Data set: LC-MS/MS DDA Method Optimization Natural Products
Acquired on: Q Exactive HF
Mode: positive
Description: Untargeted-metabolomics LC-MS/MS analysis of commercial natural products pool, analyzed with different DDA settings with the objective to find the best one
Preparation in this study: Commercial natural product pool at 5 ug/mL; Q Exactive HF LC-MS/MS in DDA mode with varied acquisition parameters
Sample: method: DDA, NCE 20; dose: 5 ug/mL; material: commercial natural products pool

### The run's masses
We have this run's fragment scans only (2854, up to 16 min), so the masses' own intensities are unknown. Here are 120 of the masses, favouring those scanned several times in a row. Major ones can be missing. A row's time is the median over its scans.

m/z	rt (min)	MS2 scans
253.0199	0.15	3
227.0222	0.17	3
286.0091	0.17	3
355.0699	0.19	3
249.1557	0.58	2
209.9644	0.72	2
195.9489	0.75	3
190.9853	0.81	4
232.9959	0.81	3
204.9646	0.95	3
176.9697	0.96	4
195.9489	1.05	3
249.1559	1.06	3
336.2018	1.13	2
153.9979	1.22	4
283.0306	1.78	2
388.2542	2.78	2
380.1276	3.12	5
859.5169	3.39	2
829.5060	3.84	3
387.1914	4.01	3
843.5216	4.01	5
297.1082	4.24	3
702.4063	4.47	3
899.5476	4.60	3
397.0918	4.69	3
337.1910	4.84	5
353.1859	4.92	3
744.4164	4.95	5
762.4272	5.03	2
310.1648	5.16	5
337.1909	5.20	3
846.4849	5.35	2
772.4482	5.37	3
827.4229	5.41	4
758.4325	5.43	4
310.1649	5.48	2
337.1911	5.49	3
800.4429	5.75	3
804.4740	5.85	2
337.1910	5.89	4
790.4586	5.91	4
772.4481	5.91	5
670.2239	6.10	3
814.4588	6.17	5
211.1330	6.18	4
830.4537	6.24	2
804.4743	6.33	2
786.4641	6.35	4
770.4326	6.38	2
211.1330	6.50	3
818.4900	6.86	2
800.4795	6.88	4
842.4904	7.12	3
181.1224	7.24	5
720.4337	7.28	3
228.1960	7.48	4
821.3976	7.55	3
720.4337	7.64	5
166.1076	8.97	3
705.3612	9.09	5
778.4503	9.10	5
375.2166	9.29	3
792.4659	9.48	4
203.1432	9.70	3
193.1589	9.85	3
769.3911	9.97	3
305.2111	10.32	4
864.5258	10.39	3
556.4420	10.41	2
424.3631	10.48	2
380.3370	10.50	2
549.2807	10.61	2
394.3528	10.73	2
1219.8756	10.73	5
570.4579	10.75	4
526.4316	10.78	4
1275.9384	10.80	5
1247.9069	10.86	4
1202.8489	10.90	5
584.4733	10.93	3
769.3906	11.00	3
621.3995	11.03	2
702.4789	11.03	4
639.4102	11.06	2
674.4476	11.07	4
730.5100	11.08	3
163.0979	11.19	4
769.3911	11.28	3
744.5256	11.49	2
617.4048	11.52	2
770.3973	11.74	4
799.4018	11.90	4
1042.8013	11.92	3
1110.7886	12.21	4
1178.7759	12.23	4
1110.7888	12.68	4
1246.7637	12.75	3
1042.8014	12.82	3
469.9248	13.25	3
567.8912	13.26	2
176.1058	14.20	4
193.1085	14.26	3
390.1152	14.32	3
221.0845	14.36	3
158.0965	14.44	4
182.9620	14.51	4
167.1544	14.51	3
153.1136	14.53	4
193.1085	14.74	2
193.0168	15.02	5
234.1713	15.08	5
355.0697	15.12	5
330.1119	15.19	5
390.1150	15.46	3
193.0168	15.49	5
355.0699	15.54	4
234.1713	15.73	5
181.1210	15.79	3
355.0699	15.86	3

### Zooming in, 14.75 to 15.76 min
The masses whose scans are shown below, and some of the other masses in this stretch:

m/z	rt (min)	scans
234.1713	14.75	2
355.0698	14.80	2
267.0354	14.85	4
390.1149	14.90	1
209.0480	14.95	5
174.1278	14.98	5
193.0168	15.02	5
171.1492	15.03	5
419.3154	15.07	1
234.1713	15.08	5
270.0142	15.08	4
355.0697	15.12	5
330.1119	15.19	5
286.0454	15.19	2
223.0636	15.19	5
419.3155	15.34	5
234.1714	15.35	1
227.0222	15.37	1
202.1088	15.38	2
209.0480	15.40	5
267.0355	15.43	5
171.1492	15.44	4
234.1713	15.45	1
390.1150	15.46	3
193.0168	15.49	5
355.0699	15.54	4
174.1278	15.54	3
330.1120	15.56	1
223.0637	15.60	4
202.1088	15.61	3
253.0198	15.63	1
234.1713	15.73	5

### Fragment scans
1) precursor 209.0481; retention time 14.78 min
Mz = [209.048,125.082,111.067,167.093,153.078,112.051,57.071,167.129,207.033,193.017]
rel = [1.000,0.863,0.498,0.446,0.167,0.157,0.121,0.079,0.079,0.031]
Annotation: Likely inorganic or metal-containing ion. A better scan would help confirm this.

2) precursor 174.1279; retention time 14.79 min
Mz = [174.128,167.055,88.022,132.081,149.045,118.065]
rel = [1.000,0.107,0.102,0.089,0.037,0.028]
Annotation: Likely formula C12H15N ([M+H]+, ion C12H16N+).

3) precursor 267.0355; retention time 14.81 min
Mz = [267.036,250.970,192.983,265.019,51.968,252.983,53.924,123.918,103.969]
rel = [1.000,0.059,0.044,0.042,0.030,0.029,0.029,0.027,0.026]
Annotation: Likely inorganic or metal-containing ion.

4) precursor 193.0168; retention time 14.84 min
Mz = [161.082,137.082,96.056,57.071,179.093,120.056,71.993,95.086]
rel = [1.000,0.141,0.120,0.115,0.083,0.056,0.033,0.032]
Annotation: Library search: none. No confident formula.

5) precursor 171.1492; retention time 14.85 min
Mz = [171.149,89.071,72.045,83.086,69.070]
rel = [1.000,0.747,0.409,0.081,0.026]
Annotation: Likely formula C9H18N2O ([M+H]+, ion C9H19N2O+).
Peak formulas, by exact mass:
- 72.045 = C3H6NO+ loss of C6H13N
- 83.086 = C6H11+ loss of C3H8N2O
- 89.071 = C3H9N2O+ loss of C6H10
- 171.149 = C9H19N2O+ precursor
Chance of each structure for C9H18N2O [M+H]+:
- 3-Cyclohexyl-1,1-dimethylurea, CN(C)C(=O)NC1CCCCC1 (0.15)
- none of these (0.85)

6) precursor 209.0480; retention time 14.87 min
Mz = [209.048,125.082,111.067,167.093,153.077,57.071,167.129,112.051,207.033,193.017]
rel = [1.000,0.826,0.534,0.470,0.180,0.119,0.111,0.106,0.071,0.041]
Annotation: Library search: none. No confident formula. Small ions: 111.067 C4H7N4+.

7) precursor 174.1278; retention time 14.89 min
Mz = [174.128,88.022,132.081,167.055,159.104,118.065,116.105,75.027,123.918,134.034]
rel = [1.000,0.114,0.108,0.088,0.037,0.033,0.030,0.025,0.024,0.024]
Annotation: The ion is C12H16N+. A better scan would help confirm this.

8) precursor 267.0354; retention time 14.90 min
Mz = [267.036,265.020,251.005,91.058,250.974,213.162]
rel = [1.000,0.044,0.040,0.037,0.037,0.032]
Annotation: Likely metal adduct ion. A better scan would help confirm this.

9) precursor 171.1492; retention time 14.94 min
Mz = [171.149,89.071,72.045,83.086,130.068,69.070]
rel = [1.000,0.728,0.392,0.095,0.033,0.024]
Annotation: Likely formula C9H18N2O ([M+H]+, ion C9H19N2O+).
Peak formulas, by exact mass:
- 72.045 = C3H6NO+ loss of C6H13N
- 83.086 = C6H11+ loss of C3H8N2O
- 89.071 = C3H9N2O+ loss of C6H10
- 171.149 = C9H19N2O+ precursor
Chance of each structure for C9H18N2O [M+H]+:
- 3-Cyclohexyl-1,1-dimethylurea, CN(C)C(=O)NC1CCCCC1 (0.15)
- none of these (0.85)

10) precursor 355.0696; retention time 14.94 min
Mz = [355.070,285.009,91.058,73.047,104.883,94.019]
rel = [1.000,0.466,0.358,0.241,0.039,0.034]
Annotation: Likely siloxane background ion.

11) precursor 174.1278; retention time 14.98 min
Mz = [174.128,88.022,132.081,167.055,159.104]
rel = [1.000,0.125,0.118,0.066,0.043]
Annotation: Likely formula C12H15N ([M+H]+, ion C12H16N+).

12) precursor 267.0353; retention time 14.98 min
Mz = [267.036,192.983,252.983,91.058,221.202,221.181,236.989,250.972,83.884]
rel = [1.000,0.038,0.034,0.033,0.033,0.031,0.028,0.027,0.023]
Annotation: Likely inorganic or metal-containing ion. A better scan would help confirm this.

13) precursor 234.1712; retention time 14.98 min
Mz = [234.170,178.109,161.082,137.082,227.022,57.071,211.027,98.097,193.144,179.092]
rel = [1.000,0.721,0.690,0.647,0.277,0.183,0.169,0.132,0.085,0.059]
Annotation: Likely formula C12H19N5 ([M+H]+, ion C12H20N5+).
Peak formulas, by exact mass:
- 57.071 = C4H9+
- 98.097 = C6H12N+
- 137.082 = C6H9N4+ loss of C6H11N
- 161.082 = C8H9N4+ loss of C4H11N
- 178.109 = C8H12N5+ loss of C4H8
- 234.170 = C12H20N5+ precursor

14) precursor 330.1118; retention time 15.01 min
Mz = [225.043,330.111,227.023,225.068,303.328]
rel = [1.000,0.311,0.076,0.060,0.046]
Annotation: Likely siloxane background ion.

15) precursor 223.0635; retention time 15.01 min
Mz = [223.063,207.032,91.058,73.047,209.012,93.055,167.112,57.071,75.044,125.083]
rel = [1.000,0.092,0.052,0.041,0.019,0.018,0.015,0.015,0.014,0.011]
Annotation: Likely siloxane background ion.

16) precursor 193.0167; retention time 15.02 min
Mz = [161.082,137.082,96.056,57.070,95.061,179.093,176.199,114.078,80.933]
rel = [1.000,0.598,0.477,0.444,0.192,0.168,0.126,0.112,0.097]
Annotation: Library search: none. No confident formula.

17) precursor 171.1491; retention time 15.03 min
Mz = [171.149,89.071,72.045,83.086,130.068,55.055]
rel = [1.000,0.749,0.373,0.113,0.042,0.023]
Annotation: Likely formula C9H18N2O ([M+H]+, ion C9H19N2O+).
Peak formulas, by exact mass:
- 72.045 = C3H6NO+ loss of C6H13N
- 83.086 = C6H11+ loss of C3H8N2O
- 89.071 = C3H9N2O+ loss of C6H10
- 171.149 = C9H19N2O+ precursor
Chance of each structure for C9H18N2O [M+H]+:
- 3-Cyclohexyl-1,1-dimethylurea, CN(C)C(=O)NC1CCCCC1 (0.15)
- none of these (0.85)

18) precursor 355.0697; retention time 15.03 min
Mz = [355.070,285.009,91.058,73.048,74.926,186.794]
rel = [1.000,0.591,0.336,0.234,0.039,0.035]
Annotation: Likely siloxane background ion.

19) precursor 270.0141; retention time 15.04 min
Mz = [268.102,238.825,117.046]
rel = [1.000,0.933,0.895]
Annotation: Likely siloxane background ion. A better scan would help confirm this.

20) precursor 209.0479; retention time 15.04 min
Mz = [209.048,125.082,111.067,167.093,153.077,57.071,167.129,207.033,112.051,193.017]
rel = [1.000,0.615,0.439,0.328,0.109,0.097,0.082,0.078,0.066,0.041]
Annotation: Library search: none. No confident formula. Small ions: 111.067 C4H7N4+.

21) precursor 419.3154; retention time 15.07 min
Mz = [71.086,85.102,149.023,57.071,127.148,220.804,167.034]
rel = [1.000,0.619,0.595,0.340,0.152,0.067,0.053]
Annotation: Likely formula C26H42O4 ([M+H]+, ion C26H43O4+). Class: Benzene and substituted derivatives.
Peak formulas, by exact mass:
- 57.071 = C4H9+
- 71.086 = C5H11+
- 85.102 = C6H13+
- 127.148 = C9H19+
- 149.023 = C8H5O3+
- 167.034 = C8H7O4+

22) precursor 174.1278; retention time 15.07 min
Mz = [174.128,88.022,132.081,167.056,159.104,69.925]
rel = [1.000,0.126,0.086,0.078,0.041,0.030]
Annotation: Likely formula C12H15N ([M+H]+, ion C12H16N+).

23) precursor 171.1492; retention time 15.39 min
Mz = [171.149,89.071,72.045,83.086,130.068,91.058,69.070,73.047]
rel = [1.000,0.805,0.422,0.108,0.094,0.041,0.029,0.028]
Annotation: Likely formula C9H18N2O ([M+H]+, ion C9H19N2O+).
Peak formulas, by exact mass:
- 72.045 = C3H6NO+ loss of C6H13N
- 83.086 = C6H11+ loss of C3H8N2O
- 89.071 = C3H9N2O+ loss of C6H10
- 171.149 = C9H19N2O+ precursor
Chance of each structure for C9H18N2O [M+H]+:
- 3-Cyclohexyl-1,1-dimethylurea, CN(C)C(=O)NC1CCCCC1 (0.15)
- none of these (0.85)

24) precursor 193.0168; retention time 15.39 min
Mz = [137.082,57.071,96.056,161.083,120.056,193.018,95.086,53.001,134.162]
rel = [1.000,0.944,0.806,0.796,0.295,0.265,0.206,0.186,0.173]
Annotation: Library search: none. No confident formula.

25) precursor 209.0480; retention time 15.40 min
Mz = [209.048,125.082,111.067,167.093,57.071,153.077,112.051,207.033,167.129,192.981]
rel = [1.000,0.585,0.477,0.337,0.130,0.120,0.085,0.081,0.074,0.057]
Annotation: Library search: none. No confident formula. Small ions: 111.067 C4H7N4+.

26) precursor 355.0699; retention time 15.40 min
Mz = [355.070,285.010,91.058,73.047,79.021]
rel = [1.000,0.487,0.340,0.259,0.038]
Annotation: Likely siloxane background ion.

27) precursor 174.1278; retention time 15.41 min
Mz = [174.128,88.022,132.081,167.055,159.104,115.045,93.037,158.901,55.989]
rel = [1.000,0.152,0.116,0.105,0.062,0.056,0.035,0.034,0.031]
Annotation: The ion is C12H16N+. A better scan would help confirm this.

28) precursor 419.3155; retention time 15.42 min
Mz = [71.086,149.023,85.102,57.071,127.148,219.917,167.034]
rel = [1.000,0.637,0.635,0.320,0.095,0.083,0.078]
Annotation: Likely formula C26H42O4 ([M+H]+, ion C26H43O4+). Class: Benzene and substituted derivatives.
Peak formulas, by exact mass:
- 57.071 = C4H9+
- 71.086 = C5H11+
- 85.102 = C6H13+
- 127.148 = C9H19+
- 149.023 = C8H5O3+
- 167.034 = C8H7O4+

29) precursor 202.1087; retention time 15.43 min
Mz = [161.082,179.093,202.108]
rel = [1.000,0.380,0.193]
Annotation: Tentative composition C10H12N5+.
Peak formulas, by exact mass:
- 161.082 = C8H9N4+ loss of C2H3N
- 202.108 = C10H12N5+ precursor

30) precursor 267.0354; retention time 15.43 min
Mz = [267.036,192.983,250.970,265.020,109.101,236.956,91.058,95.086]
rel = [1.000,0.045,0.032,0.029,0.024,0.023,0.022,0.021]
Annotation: Likely metal adduct ion. A better scan would help confirm this.

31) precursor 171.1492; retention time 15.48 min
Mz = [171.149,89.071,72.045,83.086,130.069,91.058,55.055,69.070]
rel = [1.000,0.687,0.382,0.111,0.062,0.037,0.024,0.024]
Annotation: Likely formula C9H18N2O ([M+H]+, ion C9H19N2O+).
Peak formulas, by exact mass:
- 72.045 = C3H6NO+ loss of C6H13N
- 83.086 = C6H11+ loss of C3H8N2O
- 89.071 = C3H9N2O+ loss of C6H10
- 171.149 = C9H19N2O+ precursor
Chance of each structure for C9H18N2O [M+H]+:
- 3-Cyclohexyl-1,1-dimethylurea, CN(C)C(=O)NC1CCCCC1 (0.15)
- none of these (0.85)

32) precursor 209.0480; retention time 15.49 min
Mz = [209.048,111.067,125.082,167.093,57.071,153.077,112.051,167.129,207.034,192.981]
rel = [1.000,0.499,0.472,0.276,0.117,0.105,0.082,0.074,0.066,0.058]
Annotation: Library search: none. No confident formula. Small ions: 111.067 C4H7N4+.

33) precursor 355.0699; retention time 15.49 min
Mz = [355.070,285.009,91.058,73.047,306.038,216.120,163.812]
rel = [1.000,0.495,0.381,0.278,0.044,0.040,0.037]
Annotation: Likely siloxane background ion.

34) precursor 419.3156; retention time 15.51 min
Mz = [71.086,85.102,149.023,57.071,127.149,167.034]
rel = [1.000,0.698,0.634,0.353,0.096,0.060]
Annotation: Likely formula C26H42O4 ([M+H]+, ion C26H43O4+). Class: Benzene and substituted derivatives.
Peak formulas, by exact mass:
- 57.071 = C4H9+
- 71.086 = C5H11+
- 85.102 = C6H13+
- 127.149 = C9H19+
- 149.023 = C8H5O3+
- 167.034 = C8H7O4+

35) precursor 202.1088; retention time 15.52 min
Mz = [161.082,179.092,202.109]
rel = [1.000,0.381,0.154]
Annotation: Tentative composition C10H12N5+.
Peak formulas, by exact mass:
- 161.082 = C8H9N4+ loss of C2H3N
- 202.109 = C10H12N5+ precursor

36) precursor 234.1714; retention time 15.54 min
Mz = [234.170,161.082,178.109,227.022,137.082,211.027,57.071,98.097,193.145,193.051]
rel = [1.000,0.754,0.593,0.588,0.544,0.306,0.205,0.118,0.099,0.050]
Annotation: Likely formula C12H19N5 ([M+H]+, ion C12H20N5+).
Peak formulas, by exact mass:
- 57.071 = C4H9+
- 98.097 = C6H12N+
- 137.082 = C6H9N4+ loss of C6H11N
- 161.082 = C8H9N4+ loss of C4H11N
- 178.109 = C8H12N5+ loss of C4H8
- 193.145 = C10H17N4+ loss of C2H3N
- 234.170 = C12H20N5+ precursor

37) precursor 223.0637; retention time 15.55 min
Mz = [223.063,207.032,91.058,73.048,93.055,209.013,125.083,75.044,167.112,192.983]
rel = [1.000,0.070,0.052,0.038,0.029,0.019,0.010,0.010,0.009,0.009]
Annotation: Likely siloxane background ion.

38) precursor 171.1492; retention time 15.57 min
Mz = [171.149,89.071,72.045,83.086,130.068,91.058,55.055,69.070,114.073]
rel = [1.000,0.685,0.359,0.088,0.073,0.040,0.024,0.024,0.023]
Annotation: Likely formula C9H18N2O ([M+H]+, ion C9H19N2O+).
Peak formulas, by exact mass:
- 72.045 = C3H6NO+ loss of C6H13N
- 83.086 = C6H11+ loss of C3H8N2O
- 89.071 = C3H9N2O+ loss of C6H10
- 171.149 = C9H19N2O+ precursor
Chance of each structure for C9H18N2O [M+H]+:
- 3-Cyclohexyl-1,1-dimethylurea, CN(C)C(=O)NC1CCCCC1 (0.15)
- none of these (0.85)

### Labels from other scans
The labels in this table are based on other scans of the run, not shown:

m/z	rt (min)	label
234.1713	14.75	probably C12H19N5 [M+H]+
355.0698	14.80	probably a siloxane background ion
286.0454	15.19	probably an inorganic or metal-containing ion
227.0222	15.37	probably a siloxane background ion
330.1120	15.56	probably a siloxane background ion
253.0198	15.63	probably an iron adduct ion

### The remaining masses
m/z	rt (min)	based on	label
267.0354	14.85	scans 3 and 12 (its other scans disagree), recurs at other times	probably an inorganic or metal-containing ion (perhaps background, or a peak's tail)
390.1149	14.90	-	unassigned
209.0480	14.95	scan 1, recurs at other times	probably an inorganic or metal-containing ion (perhaps background, or a peak's tail)
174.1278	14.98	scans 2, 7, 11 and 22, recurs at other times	probably C12H15N [M+H]+ (perhaps background, or a peak's tail)
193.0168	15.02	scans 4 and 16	unassigned
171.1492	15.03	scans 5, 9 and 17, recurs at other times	probably C9H18N2O [M+H]+ (perhaps background, or a peak's tail)
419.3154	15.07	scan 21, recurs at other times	probably C26H42O4 [M+H]+ (perhaps background, or a peak's tail)
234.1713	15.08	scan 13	probably C12H19N5 [M+H]+
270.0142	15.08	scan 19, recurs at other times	probably a siloxane background ion (perhaps background, or a peak's tail)
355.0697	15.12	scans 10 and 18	probably a siloxane background ion
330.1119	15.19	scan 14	probably a siloxane background ion
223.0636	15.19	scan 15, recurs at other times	probably a siloxane background ion (perhaps background, or a peak's tail)
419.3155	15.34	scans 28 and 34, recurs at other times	probably C26H42O4 [M+H]+ (perhaps background, or a peak's tail)
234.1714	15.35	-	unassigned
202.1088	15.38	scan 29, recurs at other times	tentatively C10H12N5+ (perhaps background, or a peak's tail)
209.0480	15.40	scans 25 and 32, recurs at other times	unassigned (perhaps background, or a peak's tail)
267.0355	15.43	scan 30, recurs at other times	probably a metal adduct ion (perhaps background, or a peak's tail)
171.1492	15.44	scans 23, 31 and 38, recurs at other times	probably C9H18N2O [M+H]+ (perhaps background, or a peak's tail)
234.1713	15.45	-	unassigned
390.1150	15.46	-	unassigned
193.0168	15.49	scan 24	unassigned
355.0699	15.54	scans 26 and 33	probably a siloxane background ion
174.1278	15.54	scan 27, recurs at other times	probably C12H16N+ (perhaps background, or a peak's tail)
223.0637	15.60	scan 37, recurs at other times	probably a siloxane background ion (perhaps background, or a peak's tail)
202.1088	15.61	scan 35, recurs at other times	tentatively C10H12N5+ (perhaps background, or a peak's tail)
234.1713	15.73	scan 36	probably C12H19N5 [M+H]+